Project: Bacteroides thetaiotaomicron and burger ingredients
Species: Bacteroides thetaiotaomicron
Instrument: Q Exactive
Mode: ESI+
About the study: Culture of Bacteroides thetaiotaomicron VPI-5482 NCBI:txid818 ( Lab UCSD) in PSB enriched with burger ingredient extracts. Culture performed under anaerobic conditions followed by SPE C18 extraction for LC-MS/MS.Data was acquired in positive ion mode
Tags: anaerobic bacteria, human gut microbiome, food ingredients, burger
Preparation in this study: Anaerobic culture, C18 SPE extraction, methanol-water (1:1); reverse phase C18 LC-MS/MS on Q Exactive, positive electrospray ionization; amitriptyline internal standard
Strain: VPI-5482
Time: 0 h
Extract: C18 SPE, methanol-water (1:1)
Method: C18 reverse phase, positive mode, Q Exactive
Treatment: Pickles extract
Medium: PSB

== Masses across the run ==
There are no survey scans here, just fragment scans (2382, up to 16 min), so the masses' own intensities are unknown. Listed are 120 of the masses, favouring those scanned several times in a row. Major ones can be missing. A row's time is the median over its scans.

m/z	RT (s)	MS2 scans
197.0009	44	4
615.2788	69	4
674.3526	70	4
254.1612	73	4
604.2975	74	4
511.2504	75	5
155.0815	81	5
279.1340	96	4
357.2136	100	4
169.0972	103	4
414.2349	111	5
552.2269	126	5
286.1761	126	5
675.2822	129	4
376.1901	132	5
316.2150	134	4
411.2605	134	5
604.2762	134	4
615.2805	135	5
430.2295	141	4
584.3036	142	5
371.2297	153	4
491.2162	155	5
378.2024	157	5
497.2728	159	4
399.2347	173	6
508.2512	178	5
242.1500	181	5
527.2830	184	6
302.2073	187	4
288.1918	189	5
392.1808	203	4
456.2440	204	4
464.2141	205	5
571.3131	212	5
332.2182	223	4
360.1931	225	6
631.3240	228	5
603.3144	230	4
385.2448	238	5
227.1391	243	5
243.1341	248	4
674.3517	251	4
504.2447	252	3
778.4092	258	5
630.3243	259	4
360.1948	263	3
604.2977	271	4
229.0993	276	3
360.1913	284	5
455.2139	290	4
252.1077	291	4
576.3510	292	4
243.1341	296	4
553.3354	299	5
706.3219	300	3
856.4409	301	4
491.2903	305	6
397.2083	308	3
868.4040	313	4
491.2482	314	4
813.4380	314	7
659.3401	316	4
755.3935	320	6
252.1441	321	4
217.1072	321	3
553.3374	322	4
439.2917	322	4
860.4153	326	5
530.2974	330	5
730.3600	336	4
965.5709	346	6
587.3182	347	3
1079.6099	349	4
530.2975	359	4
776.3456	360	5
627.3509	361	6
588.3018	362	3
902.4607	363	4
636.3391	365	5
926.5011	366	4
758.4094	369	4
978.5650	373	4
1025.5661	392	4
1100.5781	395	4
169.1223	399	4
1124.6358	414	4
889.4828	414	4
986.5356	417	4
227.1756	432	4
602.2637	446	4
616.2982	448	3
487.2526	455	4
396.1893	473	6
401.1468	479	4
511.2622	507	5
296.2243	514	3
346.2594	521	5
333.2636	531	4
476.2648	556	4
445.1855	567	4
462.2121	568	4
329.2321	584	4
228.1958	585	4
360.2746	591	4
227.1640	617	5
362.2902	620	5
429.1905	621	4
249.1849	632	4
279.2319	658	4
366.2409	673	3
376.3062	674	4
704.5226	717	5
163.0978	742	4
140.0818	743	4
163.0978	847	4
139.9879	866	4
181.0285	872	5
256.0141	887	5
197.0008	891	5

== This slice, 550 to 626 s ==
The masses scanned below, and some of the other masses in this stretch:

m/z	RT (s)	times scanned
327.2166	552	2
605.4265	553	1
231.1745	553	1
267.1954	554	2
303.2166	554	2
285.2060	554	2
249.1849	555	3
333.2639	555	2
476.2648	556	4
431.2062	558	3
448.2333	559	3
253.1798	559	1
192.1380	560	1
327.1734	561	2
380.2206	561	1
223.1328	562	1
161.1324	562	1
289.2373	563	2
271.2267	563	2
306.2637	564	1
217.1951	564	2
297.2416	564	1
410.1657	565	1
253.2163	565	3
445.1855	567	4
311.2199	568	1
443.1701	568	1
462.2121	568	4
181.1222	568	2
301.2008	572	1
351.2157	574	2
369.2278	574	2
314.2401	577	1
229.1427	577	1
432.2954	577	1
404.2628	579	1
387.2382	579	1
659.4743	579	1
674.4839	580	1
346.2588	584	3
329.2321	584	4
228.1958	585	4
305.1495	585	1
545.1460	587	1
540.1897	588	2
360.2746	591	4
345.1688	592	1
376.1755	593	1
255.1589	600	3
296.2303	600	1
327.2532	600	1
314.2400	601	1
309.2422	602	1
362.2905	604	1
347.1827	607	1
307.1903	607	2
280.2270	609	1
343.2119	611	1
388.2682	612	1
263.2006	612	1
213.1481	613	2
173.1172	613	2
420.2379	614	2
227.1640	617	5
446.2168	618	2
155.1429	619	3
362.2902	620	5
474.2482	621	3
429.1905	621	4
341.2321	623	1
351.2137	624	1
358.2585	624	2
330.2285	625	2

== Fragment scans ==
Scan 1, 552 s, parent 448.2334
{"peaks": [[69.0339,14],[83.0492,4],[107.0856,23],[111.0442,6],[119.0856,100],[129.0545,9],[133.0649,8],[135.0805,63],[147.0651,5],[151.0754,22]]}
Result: Ion C24H34NO7+, likely [M+NH4]+ of C24H30O7; structure open. (p = 0.77).
Peak formulas, by exact mass: 69.0339 C4H5O+ | 83.0492 C5H7O+ | 107.0856 C8H11+ | 111.0442 C6H7O2+ | 119.0856 C9H11+ | 129.0545 C6H9O3+ | 133.0649 C9H9O+ | 135.0805 C9H11O+ | 147.0651 C6H11O4+ | 151.0754 C9H11O2+

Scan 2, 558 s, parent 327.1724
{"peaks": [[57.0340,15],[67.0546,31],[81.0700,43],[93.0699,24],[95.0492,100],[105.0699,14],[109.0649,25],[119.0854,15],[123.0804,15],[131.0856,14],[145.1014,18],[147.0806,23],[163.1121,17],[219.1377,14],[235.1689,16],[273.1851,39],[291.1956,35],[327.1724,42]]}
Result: Losses from the precursor: HCl to 291.1956. Small ions: 163.1121 C11H15O+, 145.1014 C11H13+, 131.0856 C10H11+, 123.0804 C8H11O+, 119.0854 C9H11+, 109.0649 C7H9O+, 105.0699 C8H9+, 95.0492 C6H7O+, 93.0699 C7H9+, 81.0700 C6H9+, 67.0546 C5H7+, 57.0340 C3H5O+. Formula: undetermined. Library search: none.

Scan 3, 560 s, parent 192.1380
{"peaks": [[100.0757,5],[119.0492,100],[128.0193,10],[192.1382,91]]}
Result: Ion formula C12H18NO+; adduct and structure open. (p = 1.00). Class: Benzene and substituted derivatives.
Peak formulas, by exact mass: 100.0757 C5H10NO+ | 119.0492 C8H7O+ | 192.1382 C12H18NO+ precursor

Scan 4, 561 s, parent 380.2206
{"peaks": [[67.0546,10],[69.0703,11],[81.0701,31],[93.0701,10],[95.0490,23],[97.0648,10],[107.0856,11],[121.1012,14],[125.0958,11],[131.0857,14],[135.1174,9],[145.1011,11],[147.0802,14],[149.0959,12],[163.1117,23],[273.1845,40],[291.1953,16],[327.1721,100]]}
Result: Small ions: 163.1117 C11H15O+, 149.0959 C10H13O+, 145.1011 C11H13+, 135.1174 C10H15+, 131.0857 C10H11+, 125.0958 C8H13O+, 121.1012 C9H13+, 107.0856 C8H11+, 97.0648 C6H9O+, 95.0490 C6H7O+, 93.0701 C7H9+, 81.0701 C6H9+, 69.0703 C5H9+, 67.0546 C5H7+. Formula: undetermined. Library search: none.

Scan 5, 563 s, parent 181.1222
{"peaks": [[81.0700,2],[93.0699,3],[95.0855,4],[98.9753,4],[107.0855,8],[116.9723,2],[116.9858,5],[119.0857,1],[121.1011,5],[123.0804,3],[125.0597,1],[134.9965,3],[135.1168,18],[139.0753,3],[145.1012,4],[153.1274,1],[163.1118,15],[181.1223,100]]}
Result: [M+H]+ of C11H16O2, probably Dihydroactinidiolide, CC1(C)CCCC2(C)OC(=O)C=C12. (p = 0.82). Class: Benzofurans.
Peak formulas, by exact mass: 81.0700 C6H9+ | 93.0699 C7H9+ | 95.0855 C7H11+ | 107.0855 C8H11+ | 119.0857 C9H11+ | 121.1011 C9H13+ | 123.0804 C8H11O+ | 125.0597 C7H9O2+ | 135.1168 C10H15+ | 139.0753 C8H11O2+ | 145.1012 C11H13+ | 153.1274 C10H17O+ | 163.1118 C11H15O+ | 181.1223 C11H17O2+ precursor
Ranked candidates for C11H16O2 [M+H]+: Dihydroactinidiolide, CC1(C)CCCC2(C)OC(=O)C=C12: 82% | other: 18%

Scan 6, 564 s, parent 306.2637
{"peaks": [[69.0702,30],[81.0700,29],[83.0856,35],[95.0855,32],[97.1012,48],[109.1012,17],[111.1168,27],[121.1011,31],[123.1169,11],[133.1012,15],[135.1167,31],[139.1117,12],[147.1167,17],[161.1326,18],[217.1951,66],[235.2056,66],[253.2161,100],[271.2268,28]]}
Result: Tentatively 8,16-dihydroxyhexadecanoic acid, O=C(O)CCCCCCC(O)CCCCCCCCO or a related isomer (C16H32O4, [M+NH4]+). (p = 0.51). Class: Fatty Acyls.
Peak formulas, by exact mass: 69.0702 C5H9+ | 81.0700 C6H9+ | 83.0856 C6H11+ | 95.0855 C7H11+ | 97.1012 C7H13+ | 109.1012 C8H13+ | 111.1168 C8H15+ | 121.1011 C9H13+ | 123.1169 C9H15+ | 133.1012 C10H13+ | 135.1167 C10H15+ | 139.1117 C9H15O+ | 147.1167 C11H15+ | 161.1326 C12H17+ | 217.1951 C16H25+ | 235.2056 C16H27O+ | 253.2161 C16H29O2+ | 271.2268 C16H31O3+

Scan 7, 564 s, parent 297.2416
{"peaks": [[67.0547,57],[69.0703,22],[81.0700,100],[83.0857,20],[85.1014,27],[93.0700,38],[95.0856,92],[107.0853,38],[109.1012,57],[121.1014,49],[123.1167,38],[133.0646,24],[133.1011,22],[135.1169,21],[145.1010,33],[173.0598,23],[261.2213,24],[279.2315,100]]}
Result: A weak lead: FA 18:1;O2, C18H34O4, [M+H-H2O]+. (p = 0.53).
Peak formulas, by exact mass: 67.0547 C5H7+ | 69.0703 C5H9+ | 81.0700 C6H9+ | 83.0857 C6H11+ | 85.1014 C6H13+ | 93.0700 C7H9+ | 95.0856 C7H11+ | 107.0853 C8H11+ | 109.1012 C8H13+ | 121.1014 C9H13+ | 123.1167 C9H15+ | 133.0646 C9H9O+ | 133.1011 C10H13+ | 135.1169 C10H15+ | 145.1010 C11H13+ | 261.2213 C18H29O+ | 279.2315 C18H31O2+

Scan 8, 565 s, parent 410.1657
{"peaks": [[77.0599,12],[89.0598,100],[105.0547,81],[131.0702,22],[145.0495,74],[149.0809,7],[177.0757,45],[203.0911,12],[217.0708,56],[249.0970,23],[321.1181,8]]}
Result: Ion C16H28NO11+, likely [M+NH4]+ of C16H24O11; structure open. (p = 0.82). Class: Carboxylic acids and derivatives.
Peak formulas, by exact mass: 77.0599 C3H9O2+ | 89.0598 C4H9O2+ | 105.0547 C4H9O3+ | 131.0702 C6H11O3+ | 145.0495 C6H9O4+ | 149.0809 C6H13O4+ | 177.0757 C7H13O5+ | 203.0911 C9H15O5+ | 217.0708 C9H13O6+ | 249.0970 C10H17O7+ | 321.1181 C13H21O9+
Ranked candidates for C16H24O11 [M+NH4]+: COC(=O)C(C)OC(=O)C(C)OC(=O)C(C)OC(=O)C(C)OC(=O)C(C)O (in silico): 10% | CC(C=O)OC(=O)C(C)OC(=O)OCCCOC(=O)C(C)OC(=O)C(C)O: 3% | other: 87%

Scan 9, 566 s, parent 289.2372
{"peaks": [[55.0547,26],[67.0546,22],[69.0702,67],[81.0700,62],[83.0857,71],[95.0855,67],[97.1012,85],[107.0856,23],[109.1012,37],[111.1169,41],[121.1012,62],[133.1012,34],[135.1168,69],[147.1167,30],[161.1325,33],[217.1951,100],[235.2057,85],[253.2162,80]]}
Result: Elutes with scan 6, and together they fit one molecule, C16H32O4, as [M+NH4]+ there and [M+H]+ here. That would make the ion C16H33O4+.
Peak formulas, by exact mass: 55.0547 C4H7+ | 67.0546 C5H7+ | 69.0702 C5H9+ | 81.0700 C6H9+ | 83.0857 C6H11+ | 95.0855 C7H11+ | 97.1012 C7H13+ | 107.0856 C8H11+ | 109.1012 C8H13+ | 111.1169 C8H15+ | 121.1012 C9H13+ | 133.1012 C10H13+ | 135.1168 C10H15+ | 147.1167 C11H15+ | 217.1951 C16H25+ | 235.2057 C16H27O+ | 253.2162 C16H29O2+
Ranked candidates for C16H32O4 [M+H]+: 10,16-dihydroxyhexadecanoic acid, O=C(O)CCCCCCCCC(O)CCCCCCO: 13% | 9,16-dihydroxy-palmitic acid, O=C(O)CCCCCCCC(O)CCCCCCCO: 5% | 11,16-dihydroxyhexadecanoic acid, O=C(O)CCCCCCCCCC(O)CCCCCO: 3% | other: 79%

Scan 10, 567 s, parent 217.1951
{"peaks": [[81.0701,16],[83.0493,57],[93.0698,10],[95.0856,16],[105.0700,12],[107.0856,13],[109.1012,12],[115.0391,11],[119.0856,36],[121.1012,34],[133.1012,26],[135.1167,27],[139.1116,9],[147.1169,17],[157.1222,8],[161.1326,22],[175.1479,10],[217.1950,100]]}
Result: Ion formula C16H25+; adduct and structure open. (p = 1.00).
Peak formulas, by exact mass: 81.0701 C6H9+ | 93.0698 C7H9+ | 95.0856 C7H11+ | 105.0700 C8H9+ | 107.0856 C8H11+ | 109.1012 C8H13+ | 119.0856 C9H11+ | 121.1012 C9H13+ | 133.1012 C10H13+ | 135.1167 C10H15+ | 147.1169 C11H15+ | 161.1326 C12H17+ | 175.1479 C13H19+ | 217.1950 C16H25+ precursor

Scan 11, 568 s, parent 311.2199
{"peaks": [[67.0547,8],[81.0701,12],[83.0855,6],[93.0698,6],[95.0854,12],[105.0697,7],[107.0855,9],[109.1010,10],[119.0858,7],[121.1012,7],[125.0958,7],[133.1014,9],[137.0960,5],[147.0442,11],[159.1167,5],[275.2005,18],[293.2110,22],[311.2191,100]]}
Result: Small ions: 137.0960 C9H13O+, 133.1014 C10H13+, 125.0958 C8H13O+, 121.1012 C9H13+, 109.1010 C8H13+, 107.0855 C8H11+, 105.0697 C8H9+, 95.0854 C7H11+, 93.0698 C7H9+, 83.0855 C6H11+, 81.0701 C6H9+, 67.0547 C5H7+. Formula: undetermined. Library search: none.

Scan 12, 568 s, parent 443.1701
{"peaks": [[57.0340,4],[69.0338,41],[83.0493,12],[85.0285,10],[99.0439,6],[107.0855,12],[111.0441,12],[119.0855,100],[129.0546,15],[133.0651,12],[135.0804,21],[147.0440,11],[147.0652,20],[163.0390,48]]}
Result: Formula candidates: C24H27O8+ 0.90. If right, neutral C24H26O8, [M+H]+. Under C24H27O8+: fragments: 163.0390 C9H7O3+, 147.0652 C6H11O4+, 147.0440 C9H7O2+, 135.0804 C9H11O+, 133.0651 C9H9O+, 129.0546 C6H9O3+, 119.0855 C9H11+, 111.0441 C6H7O2+, 107.0855 C8H11+, 99.0439 C5H7O2+, 85.0285 C4H5O2+, 83.0493 C5H7O+, 69.0338 C4H5O+, 57.0340 C3H5O+. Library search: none.

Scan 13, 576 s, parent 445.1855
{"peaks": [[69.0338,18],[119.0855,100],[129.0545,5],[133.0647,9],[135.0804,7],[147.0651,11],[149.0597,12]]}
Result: Ion C24H29O8+, likely [M+H]+ of C24H28O8; structure open. (p = 0.75).
Peak formulas, by exact mass: 69.0338 C4H5O+ | 119.0855 C9H11+ | 129.0545 C6H9O3+ | 133.0647 C9H9O+ | 135.0804 C9H11O+ | 147.0651 C6H11O4+ | 149.0597 C9H9O2+

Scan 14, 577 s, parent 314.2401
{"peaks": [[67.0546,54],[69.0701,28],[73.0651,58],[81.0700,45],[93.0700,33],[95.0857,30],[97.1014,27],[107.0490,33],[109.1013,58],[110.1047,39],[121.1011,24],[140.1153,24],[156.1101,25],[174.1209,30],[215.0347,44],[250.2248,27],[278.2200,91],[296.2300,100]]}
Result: Ion formula C18H33O4+; adduct and structure open. What was isolated is the M+1 isotope of that ion. (p = 0.95)

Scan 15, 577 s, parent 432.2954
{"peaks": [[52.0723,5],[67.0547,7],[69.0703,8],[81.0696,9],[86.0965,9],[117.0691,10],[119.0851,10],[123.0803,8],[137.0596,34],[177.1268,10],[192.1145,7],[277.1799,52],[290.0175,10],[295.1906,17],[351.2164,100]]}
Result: Small ions: 123.0803 C8H11O+, 119.0851 C9H11+, 86.0965 C5H12N+, 81.0696 C6H9+, 69.0703 C5H9+, 67.0547 C5H7+. Formula: undetermined. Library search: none.

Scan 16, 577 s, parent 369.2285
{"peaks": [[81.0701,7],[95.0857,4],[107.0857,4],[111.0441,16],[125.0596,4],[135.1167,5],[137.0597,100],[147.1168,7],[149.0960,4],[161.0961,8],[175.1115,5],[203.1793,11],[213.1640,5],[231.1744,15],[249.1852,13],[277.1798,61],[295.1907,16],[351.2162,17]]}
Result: Ion C20H33O6+, likely [M+H]+ of C20H32O6; structure open. (p = 0.83).
Peak formulas, by exact mass: 81.0701 C6H9+ | 95.0857 C7H11+ | 107.0857 C8H11+ | 111.0441 C6H7O2+ | 125.0596 C7H9O2+ | 135.1167 C10H15+ | 137.0597 C8H9O2+ | 147.1168 C11H15+ | 149.0960 C10H13O+ | 161.0961 C11H13O+ | 175.1115 C12H15O+ | 203.1793 C15H23+ | 231.1744 C16H23O+ | 249.1852 C16H25O2+ | 277.1798 C17H25O3+ | 295.1907 C17H27O4+ | 351.2162 C20H31O5+

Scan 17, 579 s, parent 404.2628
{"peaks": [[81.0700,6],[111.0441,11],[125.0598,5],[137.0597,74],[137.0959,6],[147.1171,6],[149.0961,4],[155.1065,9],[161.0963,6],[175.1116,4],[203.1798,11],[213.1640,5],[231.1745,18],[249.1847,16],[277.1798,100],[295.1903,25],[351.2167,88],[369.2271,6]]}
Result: Small ions: 155.1065 C9H15O2+, 147.1171 C11H15+, 137.0959 C9H13O+, 111.0441 C6H7O2+, 81.0700 C6H9+. Formula candidates: C20H38NO7+ 0.17. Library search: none.

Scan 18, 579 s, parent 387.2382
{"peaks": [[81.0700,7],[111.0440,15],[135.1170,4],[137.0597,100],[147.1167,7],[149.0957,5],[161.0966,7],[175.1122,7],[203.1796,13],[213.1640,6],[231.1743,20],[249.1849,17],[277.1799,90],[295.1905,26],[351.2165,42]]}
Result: Ion C20H35O7+, likely [M+H]+ of C20H34O7; structure open. (p = 0.74).
Peak formulas, by exact mass: 81.0700 C6H9+ | 111.0440 C6H7O2+ | 135.1170 C10H15+ | 137.0597 C8H9O2+ | 147.1167 C11H15+ | 149.0957 C10H13O+ | 161.0966 C11H13O+ | 175.1122 C12H15O+ | 203.1796 C15H23+ | 249.1849 C16H25O2+ | 277.1799 C17H25O3+ | 295.1905 C17H27O4+ | 351.2165 C20H31O5+
Ranked candidates for C20H34O7 [M+H]+: CC1=C(C)C(O)(CCCCCCCCCCC(=O)OCC(O)CO)OC1=O (in silico): 15% | other: 85%

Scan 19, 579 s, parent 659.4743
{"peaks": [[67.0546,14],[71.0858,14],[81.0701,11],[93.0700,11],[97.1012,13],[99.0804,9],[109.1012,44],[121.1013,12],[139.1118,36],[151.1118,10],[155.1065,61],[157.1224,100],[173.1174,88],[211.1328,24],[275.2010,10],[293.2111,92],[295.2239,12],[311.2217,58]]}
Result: Small ions: 173.1174 C9H17O3+, 157.1224 C9H17O2+, 155.1065 C9H15O2+, 151.1118 C10H15O+, 139.1118 C9H15O+, 121.1013 C9H13+, 109.1012 C8H13+, 99.0804 C6H11O+, 97.1012 C7H13+, 93.0700 C7H9+, 81.0701 C6H9+, 71.0858 C5H11+, 67.0546 C5H7+. Formula candidates: C36H67O10+ 0.30. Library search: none.

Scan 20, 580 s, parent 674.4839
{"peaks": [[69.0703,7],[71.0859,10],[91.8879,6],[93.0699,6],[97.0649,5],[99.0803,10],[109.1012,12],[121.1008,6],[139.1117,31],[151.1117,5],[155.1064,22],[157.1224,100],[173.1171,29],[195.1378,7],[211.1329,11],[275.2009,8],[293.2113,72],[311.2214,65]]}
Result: Best ion formula, uncertain: C36H68NO10+. (p = 0.50).
Peak formulas, by exact mass: 69.0703 C5H9+ | 71.0859 C5H11+ | 93.0699 C7H9+ | 97.0649 C6H9O+ | 99.0803 C6H11O+ | 109.1012 C8H13+ | 121.1008 C9H13+ | 139.1117 C9H15O+ | 151.1117 C10H15O+ | 155.1064 C9H15O2+ | 157.1224 C9H17O2+ | 173.1171 C9H17O3+ | 195.1378 C12H19O2+ | 211.1329 C12H19O3+ | 275.2009 C18H27O2+ | 293.2113 C18H29O3+ | 311.2214 C18H31O4+

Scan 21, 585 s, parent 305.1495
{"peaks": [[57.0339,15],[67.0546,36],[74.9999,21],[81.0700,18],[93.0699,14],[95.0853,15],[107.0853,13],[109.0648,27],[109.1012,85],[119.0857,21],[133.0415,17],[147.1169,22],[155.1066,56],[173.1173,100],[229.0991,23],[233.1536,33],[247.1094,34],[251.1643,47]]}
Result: Best ion formula, uncertain: C16H21N2O4+. The call may need more than this one scan. (p = 0.63).
Peak formulas, by exact mass: 57.0339 C3H5O+ | 67.0546 C5H7+ | 81.0700 C6H9+ | 93.0699 C7H9+ | 95.0853 C7H11+ | 107.0853 C8H11+ | 109.0648 C7H9O+ | 109.1012 C8H13+ | 119.0857 C9H11+ | 147.1169 C11H15+ | 155.1066 C9H15O2+ | 173.1173 C9H17O3+ | 233.1536 C15H21O2+
Ranked candidates for C16H20N2O4 [M+H]+: CCC(C)C(NC(=O)CC1C(=O)Nc2ccccc21)C(=O)O (in silico): 10% | other: 90%

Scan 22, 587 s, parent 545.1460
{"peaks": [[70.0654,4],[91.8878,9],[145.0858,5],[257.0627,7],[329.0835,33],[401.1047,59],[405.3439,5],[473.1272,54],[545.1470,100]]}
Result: [M+Na]+ of C21H30O15; best candidate, uncertain: CC(O)C(=O)OC(C)C(=O)OC(C)C(=O)OC(C)C(=O)OC(C)C(=O)OC(C)C(=O)OC(C)C(=O)O. (p = 0.68).
Peak formulas, by exact mass: 145.0858 C7H13O3+ | 257.0627 C9H14NaO7+ | 329.0835 C12H18NaO9+ | 401.1047 C15H22NaO11+ | 473.1272 C18H26NaO13+ | 545.1470 C21H30NaO15+ precursor
Ranked candidates for C21H30O15 [M+Na]+: CC(O)C(=O)OC(C)C(=O)OC(C)C(=O)OC(C)C(=O)OC(C)C(=O)OC(C)C(=O)OC(C)C(=O)O: 68% | other: 32%

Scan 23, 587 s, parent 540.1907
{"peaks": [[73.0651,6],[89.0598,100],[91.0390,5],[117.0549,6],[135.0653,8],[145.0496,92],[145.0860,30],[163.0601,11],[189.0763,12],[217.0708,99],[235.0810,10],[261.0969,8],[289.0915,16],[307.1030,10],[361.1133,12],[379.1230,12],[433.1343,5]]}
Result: Comes out with scan 22, and the two masses fit one molecule, C21H30O15, as [M+Na]+ there and [M+NH4]+ here. [M+NH4]+ of C21H30O15; best candidate, uncertain: CC(O)C(=O)OC(C)C(=O)OC(C)C(=O)OC(C)C(=O)OC(C)C(=O)OC(C)C(=O)OC(C)C(=O)O. (p = 0.67). Class: Carboxylic acids and derivatives.
Peak formulas, by exact mass: 73.0651 C4H9O+ | 89.0598 C4H9O2+ | 91.0390 C3H7O3+ | 117.0549 C5H9O3+ | 135.0653 C5H11O4+ | 145.0496 C6H9O4+ | 145.0860 C7H13O3+ | 163.0601 C6H11O5+ | 189.0763 C8H13O5+ | 217.0708 C9H13O6+ | 235.0810 C9H15O7+ | 261.0969 C11H17O7+ | 289.0915 C12H17O8+ | 307.1030 C12H19O9+ | 361.1133 C15H21O10+ | 379.1230 C15H23O11+ | 433.1343 C18H25O12+
Ranked candidates for C21H30O15 [M+NH4]+: CC(O)C(=O)OC(C)C(=O)OC(C)C(=O)OC(C)C(=O)OC(C)C(=O)OC(C)C(=O)OC(C)C(=O)O: 67% | other: 33%

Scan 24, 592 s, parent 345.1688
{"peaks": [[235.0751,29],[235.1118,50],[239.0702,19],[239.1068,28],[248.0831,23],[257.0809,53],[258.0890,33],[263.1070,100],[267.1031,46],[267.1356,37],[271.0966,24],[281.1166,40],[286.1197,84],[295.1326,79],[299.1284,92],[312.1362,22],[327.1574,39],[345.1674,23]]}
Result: Losses from the precursor: H2O to 327.1574. Formula: undetermined. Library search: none.

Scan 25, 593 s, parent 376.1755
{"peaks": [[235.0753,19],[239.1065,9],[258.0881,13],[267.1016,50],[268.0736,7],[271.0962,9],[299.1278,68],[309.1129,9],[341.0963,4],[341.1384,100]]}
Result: Ion C20H26NO6+, likely [M+NH4]+ of C20H22O6; structure open. (p = 0.99).
Peak formulas, by exact mass: 239.1065 C16H15O2+ | 258.0881 C15H14O4+• | 267.1016 C17H15O3+ | 271.0962 C16H15O4+ | 299.1278 C18H19O4+ | 309.1129 C19H17O4+ | 341.1384 C20H21O5+

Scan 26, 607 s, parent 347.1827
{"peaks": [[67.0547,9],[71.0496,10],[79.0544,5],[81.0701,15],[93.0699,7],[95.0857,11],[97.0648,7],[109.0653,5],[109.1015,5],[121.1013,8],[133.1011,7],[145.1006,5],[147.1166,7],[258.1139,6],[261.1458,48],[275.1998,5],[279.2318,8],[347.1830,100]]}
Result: Ion formula C18H28NaO5+; adduct and structure open. Another ion of the same compound would help confirm this. (p = 0.97).
Peak formulas, by exact mass: 67.0547 C5H7+ | 71.0496 C4H7O+ | 79.0544 C6H7+ | 81.0701 C6H9+ | 93.0699 C7H9+ | 95.0857 C7H11+ | 97.0648 C6H9O+ | 109.0653 C7H9O+ | 109.1015 C8H13+ | 121.1013 C9H13+ | 133.1011 C10H13+ | 145.1006 C11H13+ | 147.1166 C11H15+ | 261.1458 C14H22NaO3+ | 347.1830 C18H28NaO5+ precursor

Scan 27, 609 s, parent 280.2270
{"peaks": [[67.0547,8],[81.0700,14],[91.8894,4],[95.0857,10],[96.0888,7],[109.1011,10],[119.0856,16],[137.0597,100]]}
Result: Ion formula C17H30NO2+; adduct and structure open. (p = 0.99).
Peak formulas, by exact mass: 67.0547 C5H7+ | 81.0700 C6H9+ | 95.0857 C7H11+ | 109.1011 C8H13+ | 119.0856 C9H11+ | 137.0597 C8H9O2+
Ranked candidates for C17H29NO2 [M+H]+: CCCCCCCCCNCCc1ccc(O)c(O)c1: 12% | CCCCCCCC(C)NCCc1ccc(O)c(O)c1: 3% | other: 85%

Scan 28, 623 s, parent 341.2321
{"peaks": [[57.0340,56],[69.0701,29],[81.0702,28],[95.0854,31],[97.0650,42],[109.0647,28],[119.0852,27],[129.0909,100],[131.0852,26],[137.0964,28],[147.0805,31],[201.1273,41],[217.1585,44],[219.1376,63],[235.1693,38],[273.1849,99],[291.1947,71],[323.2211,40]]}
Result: Ion formula C19H33O5+; adduct and structure open. (p = 0.96).
Peak formulas, by exact mass: 57.0340 C3H5O+ | 69.0701 C5H9+ | 81.0702 C6H9+ | 95.0854 C7H11+ | 97.0650 C6H9O+ | 109.0647 C7H9O+ | 119.0852 C9H11+ | 129.0909 C7H13O2+ | 131.0852 C10H11+ | 137.0964 C9H13O+ | 147.0805 C10H11O+ | 235.1693 C15H23O2+ | 273.1849 C18H25O2+ | 291.1947 C18H27O3+ | 323.2211 C19H31O4+

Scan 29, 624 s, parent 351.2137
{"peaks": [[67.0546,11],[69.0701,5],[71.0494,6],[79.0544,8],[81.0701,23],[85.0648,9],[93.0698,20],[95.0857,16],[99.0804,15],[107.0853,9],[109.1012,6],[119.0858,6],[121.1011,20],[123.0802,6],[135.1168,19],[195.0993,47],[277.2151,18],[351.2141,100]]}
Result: Ion C18H32NaO5+, likely [M+Na]+ of C18H32O5; structure open. (p = 0.94). Class: Fatty Acyls.
Peak formulas, by exact mass: 67.0546 C5H7+ | 69.0701 C5H9+ | 71.0494 C4H7O+ | 79.0544 C6H7+ | 81.0701 C6H9+ | 85.0648 C5H9O+ | 93.0698 C7H9+ | 95.0857 C7H11+ | 99.0804 C6H11O+ | 107.0853 C8H11+ | 109.1012 C8H13+ | 119.0858 C9H11+ | 121.1011 C9H13+ | 123.0802 C8H11O+ | 135.1168 C10H15+ | 195.0993 C9H16NaO3+ | 351.2141 C18H32NaO5+ precursor

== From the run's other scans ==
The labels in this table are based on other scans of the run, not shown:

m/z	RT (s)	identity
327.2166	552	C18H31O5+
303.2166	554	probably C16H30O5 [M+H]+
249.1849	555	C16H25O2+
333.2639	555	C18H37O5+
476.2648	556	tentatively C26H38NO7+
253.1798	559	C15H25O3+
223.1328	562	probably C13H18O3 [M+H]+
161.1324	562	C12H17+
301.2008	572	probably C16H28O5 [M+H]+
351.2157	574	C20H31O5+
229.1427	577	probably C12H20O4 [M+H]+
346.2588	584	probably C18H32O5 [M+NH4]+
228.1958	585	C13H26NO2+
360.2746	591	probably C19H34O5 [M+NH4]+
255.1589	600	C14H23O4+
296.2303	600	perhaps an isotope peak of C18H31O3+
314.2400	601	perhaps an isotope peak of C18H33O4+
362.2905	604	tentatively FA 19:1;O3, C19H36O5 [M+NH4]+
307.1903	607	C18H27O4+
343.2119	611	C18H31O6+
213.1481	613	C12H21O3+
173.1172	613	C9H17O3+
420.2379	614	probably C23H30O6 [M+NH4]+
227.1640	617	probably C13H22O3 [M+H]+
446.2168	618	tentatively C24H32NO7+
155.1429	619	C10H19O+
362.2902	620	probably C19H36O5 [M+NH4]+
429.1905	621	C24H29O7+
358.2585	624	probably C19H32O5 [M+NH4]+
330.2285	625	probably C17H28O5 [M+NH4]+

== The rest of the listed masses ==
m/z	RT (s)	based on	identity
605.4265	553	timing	probably [2M+H]+ of the molecule that gives 303.2166 (C16H30O5)
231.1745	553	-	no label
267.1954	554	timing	probably [M+H-2H2O]+ of the molecule that gives 303.2166 (C16H30O5)
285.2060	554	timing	probably [M+H-H2O]+ of the molecule that gives 303.2166 (C16H30O5)
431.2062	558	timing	probably [M+H]+ of the molecule that gives 448.2333 (C24H30O7)
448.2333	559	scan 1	probably C24H30O7 [M+NH4]+
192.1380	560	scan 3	C12H18NO+
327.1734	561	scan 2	no label
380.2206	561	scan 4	no label
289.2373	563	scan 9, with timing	probably [M+H]+ of the molecule that gives 306.2637 (tentatively 8,16-dihydroxyhexadecanoic acid or an isomer)
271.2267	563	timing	probably [M+H-H2O]+ of the molecule that gives 306.2637 (tentatively 8,16-dihydroxyhexadecanoic acid or an isomer)
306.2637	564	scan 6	tentatively 8,16-dihydroxyhexadecanoic acid or an isomer, C16H32O4 [M+NH4]+
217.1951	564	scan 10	C16H25+
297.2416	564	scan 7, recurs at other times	tentatively FA 18:1;O2, C18H34O4 [M+H-H2O]+ (perhaps background, or a peak's tail)
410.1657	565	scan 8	probably C16H24O11 [M+NH4]+
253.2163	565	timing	probably [M+H-2H2O]+ of the molecule that gives 306.2637 (tentatively 8,16-dihydroxyhexadecanoic acid or an isomer)
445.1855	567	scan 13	probably C24H28O8 [M+H]+
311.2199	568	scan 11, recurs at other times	no label (perhaps background, or a peak's tail)
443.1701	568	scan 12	no label
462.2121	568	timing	probably [M+NH4]+ of the molecule that gives 445.1855 (C24H28O8)
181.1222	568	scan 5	likely Dihydroactinidiolide, C11H16O2 [M+H]+
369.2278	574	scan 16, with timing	probably [M+H-H2O]+ of the molecule that gives 387.2382 (C20H34O7)
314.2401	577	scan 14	perhaps an isotope peak of C18H33O4+
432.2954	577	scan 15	no label
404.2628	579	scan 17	no label
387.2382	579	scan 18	probably C20H34O7 [M+H]+
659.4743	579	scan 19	no label
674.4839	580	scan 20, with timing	probably [2M+NH4]+ of the molecule that gives 346.2588 (C18H32O5)
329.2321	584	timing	probably [M+H]+ of the molecule that gives 346.2588 (C18H32O5)
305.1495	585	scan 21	tentatively C16H21N2O4+
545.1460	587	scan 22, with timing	probably [M+Na]+ of the molecule that gives 540.1897 (C21H30O15)
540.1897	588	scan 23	tentatively CC(O)C(=O)OC(C)C(=O)OC(C)C(=O)OC(C)C(=O)OC(C)C(=O)OC(C)C(=O)OC(C)C(=O)O, C21H30O15 [M+NH4]+
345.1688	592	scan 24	no label
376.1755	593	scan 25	probably C20H22O6 [M+NH4]+
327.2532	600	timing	probably [M+H-H2O]+ of the molecule that gives 362.2905 (tentatively FA 19:1;O3)
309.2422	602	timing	probably [M+H-2H2O]+ of the molecule that gives 362.2905 (tentatively FA 19:1;O3)
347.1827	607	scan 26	probably C18H28NaO5+
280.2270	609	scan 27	C17H30NO2+
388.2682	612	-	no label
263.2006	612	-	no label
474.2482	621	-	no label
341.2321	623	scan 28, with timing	probably [M+H]+ of the molecule that gives 358.2585 (C19H32O5)
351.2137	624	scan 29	probably C18H32O5 [M+Na]+

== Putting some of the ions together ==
- At 554 s, 4 masses probably come from one molecule, C16H30O5: 303.2166 [M+H]+, 285.2060 [M+H-H2O]+, 267.1954 [M+H-2H2O]+ and 605.4265 [2M+H]+.
- At 559 s, 2 masses probably come from one molecule, C24H30O7: 448.2333 [M+NH4]+ and 431.2062 [M+H]+.
- At 564 s, 4 masses probably come from one molecule, tentatively 8,16-dihydroxyhexadecanoic acid or an isomer (C16H32O4): 306.2637 [M+NH4]+, 289.2373 [M+H]+, 271.2267 [M+H-H2O]+ and 253.2163 [M+H-2H2O]+.
- At 567 s, 2 masses probably come from one molecule, C24H28O8: 445.1855 [M+H]+ and 462.2121 [M+NH4]+.
- At 579 s, 2 masses probably come from one molecule, C20H34O7: 387.2382 [M+H]+ and 369.2278 [M+H-H2O]+.
- At 584 s, 3 masses probably come from one molecule, C18H32O5: 346.2588 [M+NH4]+, 329.2321 [M+H]+ and 674.4839 [2M+NH4]+.
- At 588 s, 2 masses probably come from one molecule, tentatively CC(O)C(=O)OC(C)C(=O)OC(C)C(=O)OC(C)C(=O)OC(C)C(=O)OC(C)C(=O)OC(C)C(=O)O (C21H30O15): 540.1897 [M+NH4]+ and 545.1460 [M+Na]+.
- At 604 s, 3 masses probably come from one molecule, tentatively FA 19:1;O3 (C19H36O5): 362.2905 [M+NH4]+, 327.2532 [M+H-H2O]+ and 309.2422 [M+H-2H2O]+.
- At 624 s, 2 masses probably come from one molecule, C19H32O5: 358.2585 [M+NH4]+ and 341.2321 [M+H]+.